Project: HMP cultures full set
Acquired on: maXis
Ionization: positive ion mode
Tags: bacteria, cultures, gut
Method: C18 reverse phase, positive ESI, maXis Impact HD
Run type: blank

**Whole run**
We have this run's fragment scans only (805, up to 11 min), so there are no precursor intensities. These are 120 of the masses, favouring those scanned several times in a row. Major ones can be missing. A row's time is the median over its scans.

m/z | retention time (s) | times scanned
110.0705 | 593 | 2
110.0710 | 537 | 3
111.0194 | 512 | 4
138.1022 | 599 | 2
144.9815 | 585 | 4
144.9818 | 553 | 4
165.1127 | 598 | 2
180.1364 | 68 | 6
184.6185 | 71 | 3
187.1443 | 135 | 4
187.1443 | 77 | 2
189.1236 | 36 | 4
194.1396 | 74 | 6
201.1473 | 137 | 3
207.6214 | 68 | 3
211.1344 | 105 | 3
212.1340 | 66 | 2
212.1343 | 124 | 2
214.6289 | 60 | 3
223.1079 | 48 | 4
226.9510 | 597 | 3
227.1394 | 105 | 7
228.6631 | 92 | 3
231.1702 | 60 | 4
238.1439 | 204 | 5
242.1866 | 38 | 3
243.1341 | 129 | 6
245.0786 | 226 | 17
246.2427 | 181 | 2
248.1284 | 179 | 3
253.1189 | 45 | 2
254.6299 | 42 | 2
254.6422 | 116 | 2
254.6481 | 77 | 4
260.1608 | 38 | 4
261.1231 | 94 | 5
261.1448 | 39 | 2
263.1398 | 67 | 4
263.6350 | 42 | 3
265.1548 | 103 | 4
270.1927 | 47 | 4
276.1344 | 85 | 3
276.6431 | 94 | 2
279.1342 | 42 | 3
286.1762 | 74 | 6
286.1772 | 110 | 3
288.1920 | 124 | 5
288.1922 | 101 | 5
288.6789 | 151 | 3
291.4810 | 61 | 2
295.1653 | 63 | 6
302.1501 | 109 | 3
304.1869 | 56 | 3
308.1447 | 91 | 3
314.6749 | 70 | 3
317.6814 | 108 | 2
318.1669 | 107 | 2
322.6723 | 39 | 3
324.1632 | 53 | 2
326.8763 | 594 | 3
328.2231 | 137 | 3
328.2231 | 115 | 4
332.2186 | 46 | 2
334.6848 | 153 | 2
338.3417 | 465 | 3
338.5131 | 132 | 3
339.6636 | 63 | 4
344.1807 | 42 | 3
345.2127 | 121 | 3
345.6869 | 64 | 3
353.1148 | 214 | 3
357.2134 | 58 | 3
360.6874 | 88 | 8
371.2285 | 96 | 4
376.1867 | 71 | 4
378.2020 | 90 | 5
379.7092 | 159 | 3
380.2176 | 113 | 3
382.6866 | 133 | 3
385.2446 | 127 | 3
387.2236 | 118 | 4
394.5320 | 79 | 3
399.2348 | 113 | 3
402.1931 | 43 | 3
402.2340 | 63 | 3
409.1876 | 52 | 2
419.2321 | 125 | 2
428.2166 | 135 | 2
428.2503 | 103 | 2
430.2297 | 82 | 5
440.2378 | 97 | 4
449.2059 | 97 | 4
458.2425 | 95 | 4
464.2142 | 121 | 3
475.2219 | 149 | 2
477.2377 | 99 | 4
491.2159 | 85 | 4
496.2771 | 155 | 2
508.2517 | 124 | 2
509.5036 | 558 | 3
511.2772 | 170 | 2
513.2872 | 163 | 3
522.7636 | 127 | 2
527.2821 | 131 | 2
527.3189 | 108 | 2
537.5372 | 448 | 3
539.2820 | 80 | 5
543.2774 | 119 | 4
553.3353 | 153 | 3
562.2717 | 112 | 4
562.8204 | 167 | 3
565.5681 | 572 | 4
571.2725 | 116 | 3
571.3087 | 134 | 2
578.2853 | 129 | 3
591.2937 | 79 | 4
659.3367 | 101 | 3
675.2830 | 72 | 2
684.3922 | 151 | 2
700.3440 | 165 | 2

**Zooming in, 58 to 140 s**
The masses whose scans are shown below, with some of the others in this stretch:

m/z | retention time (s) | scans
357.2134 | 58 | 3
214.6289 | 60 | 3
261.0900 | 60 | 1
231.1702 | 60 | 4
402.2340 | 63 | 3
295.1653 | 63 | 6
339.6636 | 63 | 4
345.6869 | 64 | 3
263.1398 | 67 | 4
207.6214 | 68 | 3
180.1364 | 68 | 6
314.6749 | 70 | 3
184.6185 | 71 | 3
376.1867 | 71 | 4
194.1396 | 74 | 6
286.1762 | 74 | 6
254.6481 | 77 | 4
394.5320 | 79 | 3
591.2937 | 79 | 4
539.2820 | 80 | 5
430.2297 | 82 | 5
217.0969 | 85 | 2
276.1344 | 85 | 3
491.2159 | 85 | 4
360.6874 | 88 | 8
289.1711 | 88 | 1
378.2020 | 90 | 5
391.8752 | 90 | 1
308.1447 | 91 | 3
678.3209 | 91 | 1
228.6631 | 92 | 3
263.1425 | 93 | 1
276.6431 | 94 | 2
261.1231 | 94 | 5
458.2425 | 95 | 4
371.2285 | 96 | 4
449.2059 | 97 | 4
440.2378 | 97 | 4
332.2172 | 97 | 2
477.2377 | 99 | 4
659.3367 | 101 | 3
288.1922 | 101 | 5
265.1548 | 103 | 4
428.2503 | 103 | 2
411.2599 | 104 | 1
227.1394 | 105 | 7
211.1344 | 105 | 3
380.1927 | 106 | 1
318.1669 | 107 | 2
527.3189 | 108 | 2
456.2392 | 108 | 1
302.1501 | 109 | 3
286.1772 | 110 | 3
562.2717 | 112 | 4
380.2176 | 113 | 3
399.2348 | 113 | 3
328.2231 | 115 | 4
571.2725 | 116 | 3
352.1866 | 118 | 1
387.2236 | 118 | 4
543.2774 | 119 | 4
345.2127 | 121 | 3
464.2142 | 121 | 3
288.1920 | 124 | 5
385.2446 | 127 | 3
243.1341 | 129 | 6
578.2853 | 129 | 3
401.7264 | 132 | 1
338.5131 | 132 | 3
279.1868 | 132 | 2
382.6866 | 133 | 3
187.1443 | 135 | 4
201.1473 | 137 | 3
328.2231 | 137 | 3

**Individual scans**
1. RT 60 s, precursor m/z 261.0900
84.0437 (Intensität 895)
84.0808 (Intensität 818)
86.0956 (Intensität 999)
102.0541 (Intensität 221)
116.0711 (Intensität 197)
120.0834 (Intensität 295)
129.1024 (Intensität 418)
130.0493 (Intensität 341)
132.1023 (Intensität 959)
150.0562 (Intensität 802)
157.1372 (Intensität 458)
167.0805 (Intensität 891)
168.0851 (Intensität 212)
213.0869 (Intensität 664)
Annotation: C10H17N2O4S+; most likely C10H16N2O4S as [M+H]+. No structure assigned. Estimated probability 0.92.
Assigned peaks:
- m/z 84.0437 C4H6NO+ (loss of C6H11NO3S)
- m/z 84.0808 C5H10N+ (loss of C5H7NO4S)
- m/z 86.0956 C5H12N+ (loss of C5H5NO4S)
- m/z 102.0541 C4H8NO2+ (loss of C6H9NO2S)
- m/z 116.0711 C5H10NO2+ (loss of C5H7NO2S)
- m/z 120.0834 C5H14NS+ (loss of C5H3NO4)
- m/z 130.0493 C5H8NO3+ (loss of C5H9NOS)
- m/z 132.1023 C6H14NO2+ (loss of C4H3NO2S)
- m/z 167.0805 C8H11N2O2+ (loss of C2H6O2S)
- m/z 213.0869 C9H13N2O4+ (loss of CH4S)
Ranked candidates for C10H16N2O4S [M+H]+:
- PyroGlu-Met, CSCCC(NC(=O)C1CCC(=O)N1)C(=O)O, p=23%
- none of these, p=77%

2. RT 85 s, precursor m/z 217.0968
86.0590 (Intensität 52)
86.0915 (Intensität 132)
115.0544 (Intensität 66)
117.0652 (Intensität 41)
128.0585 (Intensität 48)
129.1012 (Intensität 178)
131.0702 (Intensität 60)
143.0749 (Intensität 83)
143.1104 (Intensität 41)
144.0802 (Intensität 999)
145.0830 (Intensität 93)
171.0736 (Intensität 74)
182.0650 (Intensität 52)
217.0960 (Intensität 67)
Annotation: C12H13N2O2+; most likely C12H12N2O2 as [M+H]+. No structure assigned. Estimated probability 0.90.
Assigned peaks:
- m/z 86.0590 C4H8NO+ (loss of C8H5NO)
- m/z 115.0544 C9H7+ (loss of C3H6N2O2)
- m/z 117.0652 C4H9N2O2+ (loss of C8H4)
- m/z 144.0802 C10H10N+ (loss of C2H3NO2)
- m/z 217.0960 precursor

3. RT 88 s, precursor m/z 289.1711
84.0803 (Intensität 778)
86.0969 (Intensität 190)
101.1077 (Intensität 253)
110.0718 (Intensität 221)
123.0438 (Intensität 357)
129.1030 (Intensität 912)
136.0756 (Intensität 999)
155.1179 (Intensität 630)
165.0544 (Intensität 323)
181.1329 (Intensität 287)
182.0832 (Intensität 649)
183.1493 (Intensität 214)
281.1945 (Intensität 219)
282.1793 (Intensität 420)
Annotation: Low-mass fragments fit 155.1179 C8H15N2O+, 101.1077 C5H13N2+, 86.0969 C5H12N+, 84.0803 C5H10N+. Commonly read as 86.0969 (leucine or isoleucine immonium), 84.0803 (lysine or pipecolate immonium), though other structures fit.

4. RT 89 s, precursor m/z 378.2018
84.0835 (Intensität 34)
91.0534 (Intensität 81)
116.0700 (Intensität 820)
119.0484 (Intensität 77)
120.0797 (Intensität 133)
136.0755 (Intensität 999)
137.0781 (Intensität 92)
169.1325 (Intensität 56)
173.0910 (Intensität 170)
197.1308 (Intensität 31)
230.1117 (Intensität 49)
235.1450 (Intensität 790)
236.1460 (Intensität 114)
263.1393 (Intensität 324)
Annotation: Tentatively Tyr-Val-Pro, CC(C)C(NC(=O)C(N)Cc1ccc(O)cc1)C(=O)N1CCCC1C(=O)O or a related isomer (C19H27N3O5, [M+H]+). Estimated probability 0.68.
Assigned peaks:
- m/z 91.0534 C7H7+
- m/z 116.0700 C5H10NO2+
- m/z 119.0484 C8H7O+
- m/z 120.0797 C8H10N+
- m/z 136.0755 C8H10NO+
- m/z 169.1325 C9H17N2O+
- m/z 173.0910 C7H13N2O3+
- m/z 263.1393 C14H19N2O3+ (loss of C5H9NO2)

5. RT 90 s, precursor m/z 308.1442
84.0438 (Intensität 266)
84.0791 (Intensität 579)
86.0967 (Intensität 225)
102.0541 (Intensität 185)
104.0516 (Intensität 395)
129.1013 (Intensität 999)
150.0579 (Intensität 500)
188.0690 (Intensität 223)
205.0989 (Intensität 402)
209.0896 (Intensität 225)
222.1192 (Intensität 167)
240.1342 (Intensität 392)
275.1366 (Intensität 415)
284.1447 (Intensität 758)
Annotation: Low-mass fragments fit 102.0541 C4H8NO2+, 86.0967 C5H12N+, 84.0438 C4H6NO+. Commonly read as 86.0967 (leucine or isoleucine immonium), 84.0438 (glutamate or glutamine fragment), though other structures fit.

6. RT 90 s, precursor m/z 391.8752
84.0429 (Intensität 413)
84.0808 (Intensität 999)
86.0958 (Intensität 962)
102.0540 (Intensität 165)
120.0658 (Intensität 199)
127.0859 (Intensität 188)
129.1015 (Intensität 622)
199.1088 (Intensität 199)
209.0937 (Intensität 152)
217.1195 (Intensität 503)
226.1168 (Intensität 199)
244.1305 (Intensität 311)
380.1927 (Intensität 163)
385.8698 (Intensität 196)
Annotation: Low-mass fragments fit 120.0658 C4H10NO3+, 102.0540 C4H8NO2+, 86.0958 C5H12N+, 84.0808 C5H10N+. Commonly read as 86.0958 (leucine or isoleucine immonium), 84.0808 (lysine or pipecolate immonium), though other structures fit.

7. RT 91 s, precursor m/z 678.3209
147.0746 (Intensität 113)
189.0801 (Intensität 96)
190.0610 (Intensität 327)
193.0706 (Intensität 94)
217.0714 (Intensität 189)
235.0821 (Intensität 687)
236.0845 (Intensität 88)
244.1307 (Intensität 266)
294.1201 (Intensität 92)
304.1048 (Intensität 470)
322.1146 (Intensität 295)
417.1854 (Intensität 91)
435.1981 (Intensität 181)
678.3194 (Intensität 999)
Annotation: Ion formula probably C29H44N9O10+. Estimated probability 0.84.
Assigned peaks:
- m/z 190.0610 C9H8N3O2+
- m/z 217.0714 C10H9N4O2+
- m/z 235.0821 C10H11N4O3+
- m/z 244.1307 C11H14N7+
- m/z 304.1048 C14H10N9+
- m/z 678.3194 precursor

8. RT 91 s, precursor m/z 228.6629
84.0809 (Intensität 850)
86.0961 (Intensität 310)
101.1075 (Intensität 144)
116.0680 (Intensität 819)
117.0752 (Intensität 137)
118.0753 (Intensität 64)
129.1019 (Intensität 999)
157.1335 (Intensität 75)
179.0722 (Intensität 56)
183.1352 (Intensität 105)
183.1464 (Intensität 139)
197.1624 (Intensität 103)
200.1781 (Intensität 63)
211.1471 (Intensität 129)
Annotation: Unassigned.

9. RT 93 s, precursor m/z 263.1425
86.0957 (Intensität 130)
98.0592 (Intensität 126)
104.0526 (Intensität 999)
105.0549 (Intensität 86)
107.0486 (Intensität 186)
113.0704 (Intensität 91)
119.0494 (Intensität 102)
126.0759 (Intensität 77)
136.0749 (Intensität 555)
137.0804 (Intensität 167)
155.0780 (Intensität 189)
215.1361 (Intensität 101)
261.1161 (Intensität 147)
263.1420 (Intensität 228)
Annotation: Ion formula probably C11H23N2O3S+. Estimated probability 0.57.
Assigned peaks:
- m/z 86.0957 C5H12N+ (loss of C6H11NO3S)
- m/z 98.0592 C5H8NO+ (loss of C6H15NO2S)
- m/z 104.0526 C4H10NS+ (loss of C7H13NO3)
- m/z 107.0486 C7H7O+
- m/z 113.0704 C5H9N2O+ (loss of C6H14O2S)
- m/z 119.0494 C8H7O+
- m/z 136.0749 C8H10NO+
- m/z 263.1420 precursor

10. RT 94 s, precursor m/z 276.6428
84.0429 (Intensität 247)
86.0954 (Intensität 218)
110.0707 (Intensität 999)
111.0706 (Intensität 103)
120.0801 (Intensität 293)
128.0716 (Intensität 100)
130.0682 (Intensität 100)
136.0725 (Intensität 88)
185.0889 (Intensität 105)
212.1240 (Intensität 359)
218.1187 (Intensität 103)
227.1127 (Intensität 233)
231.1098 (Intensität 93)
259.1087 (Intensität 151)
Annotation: No confident match or formula.

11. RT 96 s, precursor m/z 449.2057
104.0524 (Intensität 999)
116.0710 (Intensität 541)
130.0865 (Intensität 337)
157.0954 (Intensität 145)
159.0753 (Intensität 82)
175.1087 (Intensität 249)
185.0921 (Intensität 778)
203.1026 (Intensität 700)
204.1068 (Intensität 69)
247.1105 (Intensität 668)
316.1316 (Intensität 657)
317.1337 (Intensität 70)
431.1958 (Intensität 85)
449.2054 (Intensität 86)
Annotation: Likely CSCCC(NC(=O)C(NC(=O)C(N)C(C)O)C(C)O)C(=O)N1CCCC1C(=O)O or a close isomer (C18H32N4O7S, [M+H]+). Estimated probability 0.77.
Assigned peaks:
- m/z 104.0524 C4H10NS+
- m/z 116.0710 C5H10NO2+
- m/z 130.0865 C6H12NO2+
- m/z 159.0753 C6H11N2O3+
- m/z 185.0921 C8H13N2O3+
- m/z 203.1026 C8H15N2O4+
- m/z 247.1105 C10H19N2O3S+
- m/z 316.1316 C13H22N3O4S+ (loss of C5H11NO3)
- m/z 431.1958 C18H31N4O6S+ (loss of H2O)
- m/z 449.2054 precursor

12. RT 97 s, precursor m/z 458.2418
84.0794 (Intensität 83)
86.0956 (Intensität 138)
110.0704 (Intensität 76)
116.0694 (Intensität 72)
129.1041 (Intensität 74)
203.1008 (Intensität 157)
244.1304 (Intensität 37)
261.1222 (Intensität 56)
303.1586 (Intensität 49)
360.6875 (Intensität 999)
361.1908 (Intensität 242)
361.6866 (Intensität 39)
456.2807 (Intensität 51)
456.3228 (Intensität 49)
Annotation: Low-mass fragments fit 110.0704 C5H8N3+, 86.0956 C5H12N+.

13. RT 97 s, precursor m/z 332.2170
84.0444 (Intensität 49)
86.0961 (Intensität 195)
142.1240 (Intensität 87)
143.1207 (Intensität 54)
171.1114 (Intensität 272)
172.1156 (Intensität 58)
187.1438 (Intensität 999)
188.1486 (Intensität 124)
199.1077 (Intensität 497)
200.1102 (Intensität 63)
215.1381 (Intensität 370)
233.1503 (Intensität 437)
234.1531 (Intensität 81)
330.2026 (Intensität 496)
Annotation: Ion formula probably C15H30N3O5+. This scan alone may not settle the call. Estimated probability 0.67.
Assigned peaks:
- m/z 84.0444 C4H6NO+
- m/z 86.0961 C5H12N+
- m/z 171.1114 C8H15N2O2+ (loss of C7H15NO3)
- m/z 187.1438 C9H19N2O2+ (loss of C6H11NO3)
- m/z 199.1077 C9H15N2O3+ (loss of C6H15NO2)
- m/z 215.1381 C10H19N2O3+ (loss of C5H11NO2)

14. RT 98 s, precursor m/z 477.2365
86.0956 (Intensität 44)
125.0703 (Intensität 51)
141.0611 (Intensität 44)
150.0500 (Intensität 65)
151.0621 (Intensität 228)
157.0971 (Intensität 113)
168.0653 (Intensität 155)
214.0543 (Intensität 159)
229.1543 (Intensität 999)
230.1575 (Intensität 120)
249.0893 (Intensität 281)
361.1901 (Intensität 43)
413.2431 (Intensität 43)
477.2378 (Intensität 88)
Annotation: C20H37N4O7S+; most likely C20H36N4O7S as [M+H]+. No structure assigned. Estimated probability 0.88.
Assigned peaks:
- m/z 86.0956 C5H12N+
- m/z 125.0703 C6H9N2O+
- m/z 150.0500 C3H8N3O4+
- m/z 151.0621 C8H9NO2+•
- m/z 157.0971 C7H13N2O2+
- m/z 168.0653 C8H10NO3+
- m/z 229.1543 C11H21N2O3+
- m/z 361.1901 C15H29N4O4S+ (loss of C5H8O3)
- m/z 477.2378 precursor
Ranked candidates for C20H36N4O7S [M+H]+:
- CCC(C)C(NC(=O)C1CCCN1C(=O)C(CCS(C)=O)NC(=O)C(N)C(C)O)C(=O)O (in silico), p=8%
- CC(C)CC(NC(=O)C1CCCN1C(=O)C(CCS(C)=O)NC(=O)C(N)C(C)O)C(=O)O (in silico), p=3%
- none of these, p=89%

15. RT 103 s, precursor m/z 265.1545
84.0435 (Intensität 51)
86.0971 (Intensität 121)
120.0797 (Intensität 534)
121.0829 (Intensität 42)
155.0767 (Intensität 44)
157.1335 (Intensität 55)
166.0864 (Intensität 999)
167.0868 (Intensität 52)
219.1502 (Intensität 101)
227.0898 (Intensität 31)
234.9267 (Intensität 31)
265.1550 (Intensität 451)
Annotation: C14H21N2O3+; most likely C14H20N2O3 as [M+H]+. No structure assigned. This scan alone may not settle the call. Estimated probability 0.89.
Assigned peaks:
- m/z 84.0435 C4H6NO+ (loss of C10H15NO2)
- m/z 86.0971 C5H12N+ (loss of C9H9NO3)
- m/z 120.0797 C8H10N+ (loss of C6H11NO3)
- m/z 157.1335 C8H17N2O+ (loss of C6H4O2)
- m/z 166.0864 C9H12NO2+ (loss of C5H9NO)
- m/z 265.1550 precursor
Ranked candidates for C14H20N2O3 [M+H]+:
- 2-(5-aminopentanoylamino)-3-phenylpropanoic acid, NCCCCC(=O)NC(Cc1ccccc1)C(=O)O, p=18%
- Valylphenylalanine, CC(C)C(N)C(=O)NC(Cc1ccccc1)C(=O)O, p=4%
- none of these, p=78%

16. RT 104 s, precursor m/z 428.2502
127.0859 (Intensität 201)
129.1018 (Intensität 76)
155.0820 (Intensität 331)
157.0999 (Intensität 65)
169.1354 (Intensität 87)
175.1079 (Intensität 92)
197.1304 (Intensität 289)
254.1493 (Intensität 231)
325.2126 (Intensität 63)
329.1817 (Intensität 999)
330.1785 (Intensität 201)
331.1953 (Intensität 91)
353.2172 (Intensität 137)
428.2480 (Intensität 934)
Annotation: Likely CC(C)C(N)C(=O)N1CCCC1C(=O)NCC(=O)NC(C(=O)NCC(=O)O)C(C)C or a close isomer (C19H33N5O6, [M+H]+). Estimated probability 0.73. Likely class: Polypeptides.
Assigned peaks:
- m/z 127.0859 C6H11N2O+
- m/z 155.0820 C7H11N2O2+
- m/z 157.0999 C12H13+
- m/z 175.1079 C7H15N2O3+
- m/z 254.1493 C12H20N3O3+ (loss of C7H14N2O3)
- m/z 325.2126 C17H29N2O4+ (loss of C2H5N3O2)
- m/z 329.1817 C14H25N4O5+ (loss of C5H9NO)
- m/z 330.1785 C15H26N2O6+•
- m/z 331.1953 C14H27N4O5+ (loss of C5H7NO)
- m/z 353.2172 C17H29N4O4+ (loss of C2H5NO2)
- m/z 428.2480 precursor

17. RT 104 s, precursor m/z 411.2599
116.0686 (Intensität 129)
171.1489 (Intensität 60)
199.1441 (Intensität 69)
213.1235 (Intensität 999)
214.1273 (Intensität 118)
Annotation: Likely CC(C)C(N)C(=O)NC(C(=O)N1CCCC1C(=O)N1CCCC1C(=O)O)C(C)C or a close isomer (C20H34N4O5, [M+H]+). Estimated probability 0.77.
Assigned peaks:
- m/z 171.1489 C9H19N2O+
- m/z 199.1441 C10H19N2O2+
- m/z 213.1235 C10H17N2O3+ (loss of C10H18N2O2)

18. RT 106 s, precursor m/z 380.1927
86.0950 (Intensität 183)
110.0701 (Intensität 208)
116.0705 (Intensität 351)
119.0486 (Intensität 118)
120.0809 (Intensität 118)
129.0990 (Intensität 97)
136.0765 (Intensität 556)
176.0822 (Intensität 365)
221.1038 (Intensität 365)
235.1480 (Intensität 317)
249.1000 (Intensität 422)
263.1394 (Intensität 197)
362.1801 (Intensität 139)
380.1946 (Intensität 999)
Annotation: Neutral losses: H2O to 362.1801. Low-mass fragments fit 120.0809 C8H10N+, 116.0705 C5H10NO2+. Commonly read as 120.0809 (phenylalanine immonium), though other structures fit.

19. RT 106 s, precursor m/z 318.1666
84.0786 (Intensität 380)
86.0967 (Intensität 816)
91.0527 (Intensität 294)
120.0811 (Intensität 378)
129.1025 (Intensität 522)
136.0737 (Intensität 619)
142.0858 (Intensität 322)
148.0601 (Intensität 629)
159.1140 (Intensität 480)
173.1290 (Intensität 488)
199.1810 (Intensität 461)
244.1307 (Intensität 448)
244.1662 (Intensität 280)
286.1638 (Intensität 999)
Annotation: Ion formula probably C13H24N3O6+. This scan alone may not settle the call.

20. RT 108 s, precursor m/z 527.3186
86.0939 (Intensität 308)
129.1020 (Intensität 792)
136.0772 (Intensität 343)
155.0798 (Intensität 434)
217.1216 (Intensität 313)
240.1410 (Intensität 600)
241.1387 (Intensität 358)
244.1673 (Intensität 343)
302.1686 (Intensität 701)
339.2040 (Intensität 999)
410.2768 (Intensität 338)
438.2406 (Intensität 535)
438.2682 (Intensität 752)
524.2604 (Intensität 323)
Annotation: Unknown.

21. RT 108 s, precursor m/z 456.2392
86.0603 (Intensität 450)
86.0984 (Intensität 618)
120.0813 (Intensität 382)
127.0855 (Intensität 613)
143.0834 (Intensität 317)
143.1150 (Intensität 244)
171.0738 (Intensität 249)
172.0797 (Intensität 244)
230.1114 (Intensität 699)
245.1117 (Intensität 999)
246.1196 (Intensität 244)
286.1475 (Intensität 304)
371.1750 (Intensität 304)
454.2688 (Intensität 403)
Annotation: Low-mass fragments fit 86.0603 C4H8NO+.

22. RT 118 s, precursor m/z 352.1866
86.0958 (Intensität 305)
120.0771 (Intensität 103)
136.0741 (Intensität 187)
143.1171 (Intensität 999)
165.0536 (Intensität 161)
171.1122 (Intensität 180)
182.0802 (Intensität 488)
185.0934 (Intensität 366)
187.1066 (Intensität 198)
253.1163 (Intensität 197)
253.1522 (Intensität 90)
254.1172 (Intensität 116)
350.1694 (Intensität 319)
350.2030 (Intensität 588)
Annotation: C17H26N3O5+; most likely C17H25N3O5 as [M+H]+. No structure assigned. Estimated probability 0.99.
Assigned peaks:
- m/z 86.0958 C5H12N+
- m/z 120.0771 C3H10N3O2+
- m/z 143.1171 C7H15N2O+
- m/z 165.0536 C9H9O3+ (loss of C8H17N3O2)
- m/z 171.1122 C8H15N2O2+ (loss of C9H11NO3)
- m/z 182.0802 C9H12NO3+ (loss of C8H14N2O2)
- m/z 185.0934 C11H11N3+•
- m/z 187.1066 C8H15N2O3+ (loss of C9H11NO2)
- m/z 254.1172 C16H16NO2+
Ranked candidates for C17H25N3O5 [M+H]+:
- Gly-Leu-Tyr, CC(C)CC(NC(=O)CN)C(=O)NC(Cc1ccc(O)cc1)C(=O)O, p=21%
- Gly-Ile-Tyr, CCC(C)C(NC(=O)CN)C(=O)NC(Cc1ccc(O)cc1)C(=O)O, p=10%
- Val-Ala-Tyr, CC(NC(=O)C(N)C(C)C)C(=O)NC(Cc1ccc(O)cc1)C(=O)O, p=7%
- Leu-Gly-Tyr, CC(C)CC(N)C(=O)NCC(=O)NC(Cc1ccc(O)cc1)C(=O)O, p=4%
- none of these, p=58%

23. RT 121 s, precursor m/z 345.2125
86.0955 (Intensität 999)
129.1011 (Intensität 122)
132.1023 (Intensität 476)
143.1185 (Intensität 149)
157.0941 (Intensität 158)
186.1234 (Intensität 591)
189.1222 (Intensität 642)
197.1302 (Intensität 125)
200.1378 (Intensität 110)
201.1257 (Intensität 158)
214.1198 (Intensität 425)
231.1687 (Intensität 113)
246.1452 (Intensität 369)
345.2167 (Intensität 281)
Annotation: C15H29N4O5+; most likely C15H28N4O5 as [M+H]+. No structure assigned. Estimated probability 0.95. Likely class: Polypeptides.
Assigned peaks:
- m/z 86.0955 C5H12N+
- m/z 132.1023 C6H14NO2+
- m/z 143.1185 C7H15N2O+
- m/z 186.1234 C8H16N3O2+ (loss of C7H13NO3)
- m/z 189.1222 C8H17N2O3+ (loss of C7H12N2O2)
- m/z 200.1378 C9H18N3O2+ (loss of C6H11NO3)
- m/z 201.1257 C12H15N3+•
- m/z 231.1687 C11H23N2O3+ (loss of C4H6N2O2)

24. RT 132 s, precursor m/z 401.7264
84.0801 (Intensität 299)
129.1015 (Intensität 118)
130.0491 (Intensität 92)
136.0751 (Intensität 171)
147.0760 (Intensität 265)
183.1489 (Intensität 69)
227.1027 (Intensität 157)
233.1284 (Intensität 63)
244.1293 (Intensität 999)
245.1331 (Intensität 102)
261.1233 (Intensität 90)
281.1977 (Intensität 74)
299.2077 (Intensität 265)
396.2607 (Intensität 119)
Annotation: Low-mass fragments fit 147.0760 C5H11N2O3+, 130.0491 C5H8NO3+, 84.0801 C5H10N+. Commonly read as 84.0801 (lysine or pipecolate immonium), though other structures fit.

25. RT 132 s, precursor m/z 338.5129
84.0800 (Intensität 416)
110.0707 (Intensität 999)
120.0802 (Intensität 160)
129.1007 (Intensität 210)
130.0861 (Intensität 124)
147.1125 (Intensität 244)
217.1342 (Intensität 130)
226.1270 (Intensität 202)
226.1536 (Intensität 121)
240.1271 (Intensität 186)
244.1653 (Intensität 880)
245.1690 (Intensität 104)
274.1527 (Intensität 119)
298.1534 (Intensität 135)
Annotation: Low-mass fragments fit 130.0861 C6H12NO2+, 120.0802 C8H10N+, 110.0707 C5H8N3+, 84.0800 C5H10N+. Commonly read as 120.0802 (phenylalanine immonium), 110.0707 (histidine immonium), 84.0800 (lysine or pipecolate immonium), though other structures fit.

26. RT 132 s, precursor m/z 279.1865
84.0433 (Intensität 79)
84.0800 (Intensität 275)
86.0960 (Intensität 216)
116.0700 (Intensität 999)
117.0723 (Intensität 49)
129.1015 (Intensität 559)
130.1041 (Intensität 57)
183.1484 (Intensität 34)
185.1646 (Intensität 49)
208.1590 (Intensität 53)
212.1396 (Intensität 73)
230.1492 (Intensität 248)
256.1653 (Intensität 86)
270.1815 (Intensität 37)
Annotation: Ion formula probably C19H23N2+. This scan alone may not settle the call. Some main peaks are unassigned, so the spectrum may be mixed.

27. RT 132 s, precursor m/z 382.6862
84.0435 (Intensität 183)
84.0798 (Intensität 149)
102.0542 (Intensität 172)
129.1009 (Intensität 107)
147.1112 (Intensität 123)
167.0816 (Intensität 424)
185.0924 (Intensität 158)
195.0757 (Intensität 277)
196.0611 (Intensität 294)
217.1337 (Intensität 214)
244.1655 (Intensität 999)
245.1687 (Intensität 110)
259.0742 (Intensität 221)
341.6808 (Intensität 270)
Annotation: Low-mass fragments fit 102.0542 C4H8NO2+, 84.0798 C5H10N+, 84.0435 C4H6NO+. Commonly read as 84.0435 (glutamate or glutamine fragment), though other structures fit.

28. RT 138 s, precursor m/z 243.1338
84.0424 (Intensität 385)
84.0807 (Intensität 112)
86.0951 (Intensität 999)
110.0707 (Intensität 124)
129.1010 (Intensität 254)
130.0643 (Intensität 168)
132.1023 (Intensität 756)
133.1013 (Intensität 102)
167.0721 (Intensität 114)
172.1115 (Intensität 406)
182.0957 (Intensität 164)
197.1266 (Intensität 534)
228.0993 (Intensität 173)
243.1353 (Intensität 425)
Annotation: C11H19N2O4+; most likely C11H18N2O4 as [M+H]+. No structure assigned.

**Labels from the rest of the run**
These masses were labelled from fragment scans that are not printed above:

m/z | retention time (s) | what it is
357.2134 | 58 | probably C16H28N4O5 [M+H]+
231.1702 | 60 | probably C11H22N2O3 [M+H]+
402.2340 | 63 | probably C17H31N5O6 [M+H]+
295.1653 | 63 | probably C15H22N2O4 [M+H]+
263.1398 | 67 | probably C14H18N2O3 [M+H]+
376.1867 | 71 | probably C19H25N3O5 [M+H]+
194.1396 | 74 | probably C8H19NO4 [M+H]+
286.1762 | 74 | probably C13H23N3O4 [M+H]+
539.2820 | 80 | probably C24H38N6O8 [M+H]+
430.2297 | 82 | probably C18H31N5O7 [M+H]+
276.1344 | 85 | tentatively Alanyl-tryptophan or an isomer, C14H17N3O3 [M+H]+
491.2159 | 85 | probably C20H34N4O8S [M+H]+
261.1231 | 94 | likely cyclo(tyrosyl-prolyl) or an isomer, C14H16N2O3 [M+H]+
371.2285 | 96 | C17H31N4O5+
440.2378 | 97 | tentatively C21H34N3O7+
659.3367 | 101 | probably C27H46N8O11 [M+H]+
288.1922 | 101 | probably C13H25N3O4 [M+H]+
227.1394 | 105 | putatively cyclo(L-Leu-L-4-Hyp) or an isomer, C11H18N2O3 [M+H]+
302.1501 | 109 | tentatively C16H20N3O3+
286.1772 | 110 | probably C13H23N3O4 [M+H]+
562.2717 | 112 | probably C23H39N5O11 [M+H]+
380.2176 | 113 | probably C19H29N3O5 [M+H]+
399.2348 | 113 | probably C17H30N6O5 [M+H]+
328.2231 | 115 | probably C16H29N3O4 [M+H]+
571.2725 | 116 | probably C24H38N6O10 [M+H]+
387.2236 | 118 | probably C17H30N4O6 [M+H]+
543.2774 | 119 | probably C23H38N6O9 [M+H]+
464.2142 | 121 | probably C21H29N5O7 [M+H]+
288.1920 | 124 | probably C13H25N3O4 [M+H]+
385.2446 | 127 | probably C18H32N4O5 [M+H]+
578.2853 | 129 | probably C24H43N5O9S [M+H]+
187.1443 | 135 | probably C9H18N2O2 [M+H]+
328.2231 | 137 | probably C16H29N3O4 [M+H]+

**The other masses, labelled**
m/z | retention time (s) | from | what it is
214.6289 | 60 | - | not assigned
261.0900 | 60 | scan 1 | probably C10H16N2O4S [M+H]+
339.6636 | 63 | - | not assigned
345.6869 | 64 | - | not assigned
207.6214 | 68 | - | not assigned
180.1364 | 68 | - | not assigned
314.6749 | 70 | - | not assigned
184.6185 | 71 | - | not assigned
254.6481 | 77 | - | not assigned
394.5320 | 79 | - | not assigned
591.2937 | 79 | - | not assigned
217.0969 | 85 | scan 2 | probably C12H12N2O2 [M+H]+
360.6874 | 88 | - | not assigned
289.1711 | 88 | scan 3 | not assigned
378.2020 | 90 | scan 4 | tentatively Tyr-Val-Pro or an isomer, C19H27N3O5 [M+H]+
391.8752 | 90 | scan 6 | not assigned
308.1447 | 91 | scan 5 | not assigned
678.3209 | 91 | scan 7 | tentatively C29H44N9O10+
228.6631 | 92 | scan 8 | not assigned
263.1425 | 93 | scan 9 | tentatively C11H23N2O3S+
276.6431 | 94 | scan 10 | not assigned
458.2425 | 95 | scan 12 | not assigned
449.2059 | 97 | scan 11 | likely CSCCC(NC(=O)C(NC(=O)C(N)C(C)O)C(C)O)C(=O)N1CCCC1C(=O)O or an isomer, C18H32N4O7S [M+H]+
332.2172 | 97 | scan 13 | tentatively C15H30N3O5+
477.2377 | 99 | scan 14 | probably C20H36N4O7S [M+H]+
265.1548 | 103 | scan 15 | probably C14H20N2O3 [M+H]+
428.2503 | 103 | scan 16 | likely CC(C)C(N)C(=O)N1CCCC1C(=O)NCC(=O)NC(C(=O)NCC(=O)O)C(C)C or an isomer, C19H33N5O6 [M+H]+
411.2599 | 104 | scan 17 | likely CC(C)C(N)C(=O)NC(C(=O)N1CCCC1C(=O)N1CCCC1C(=O)O)C(C)C or an isomer, C20H34N4O5 [M+H]+
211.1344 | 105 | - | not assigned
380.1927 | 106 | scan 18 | not assigned
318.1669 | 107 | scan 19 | tentatively C13H24N3O6+
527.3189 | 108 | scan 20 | not assigned
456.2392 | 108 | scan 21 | not assigned
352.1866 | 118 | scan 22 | probably C17H25N3O5 [M+H]+
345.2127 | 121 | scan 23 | probably C15H28N4O5 [M+H]+
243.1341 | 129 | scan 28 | probably C11H18N2O4 [M+H]+
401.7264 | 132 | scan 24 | not assigned
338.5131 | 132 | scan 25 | not assigned
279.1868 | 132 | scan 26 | tentatively C19H23N2+ (the spectrum may be mixed)
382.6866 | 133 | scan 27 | not assigned
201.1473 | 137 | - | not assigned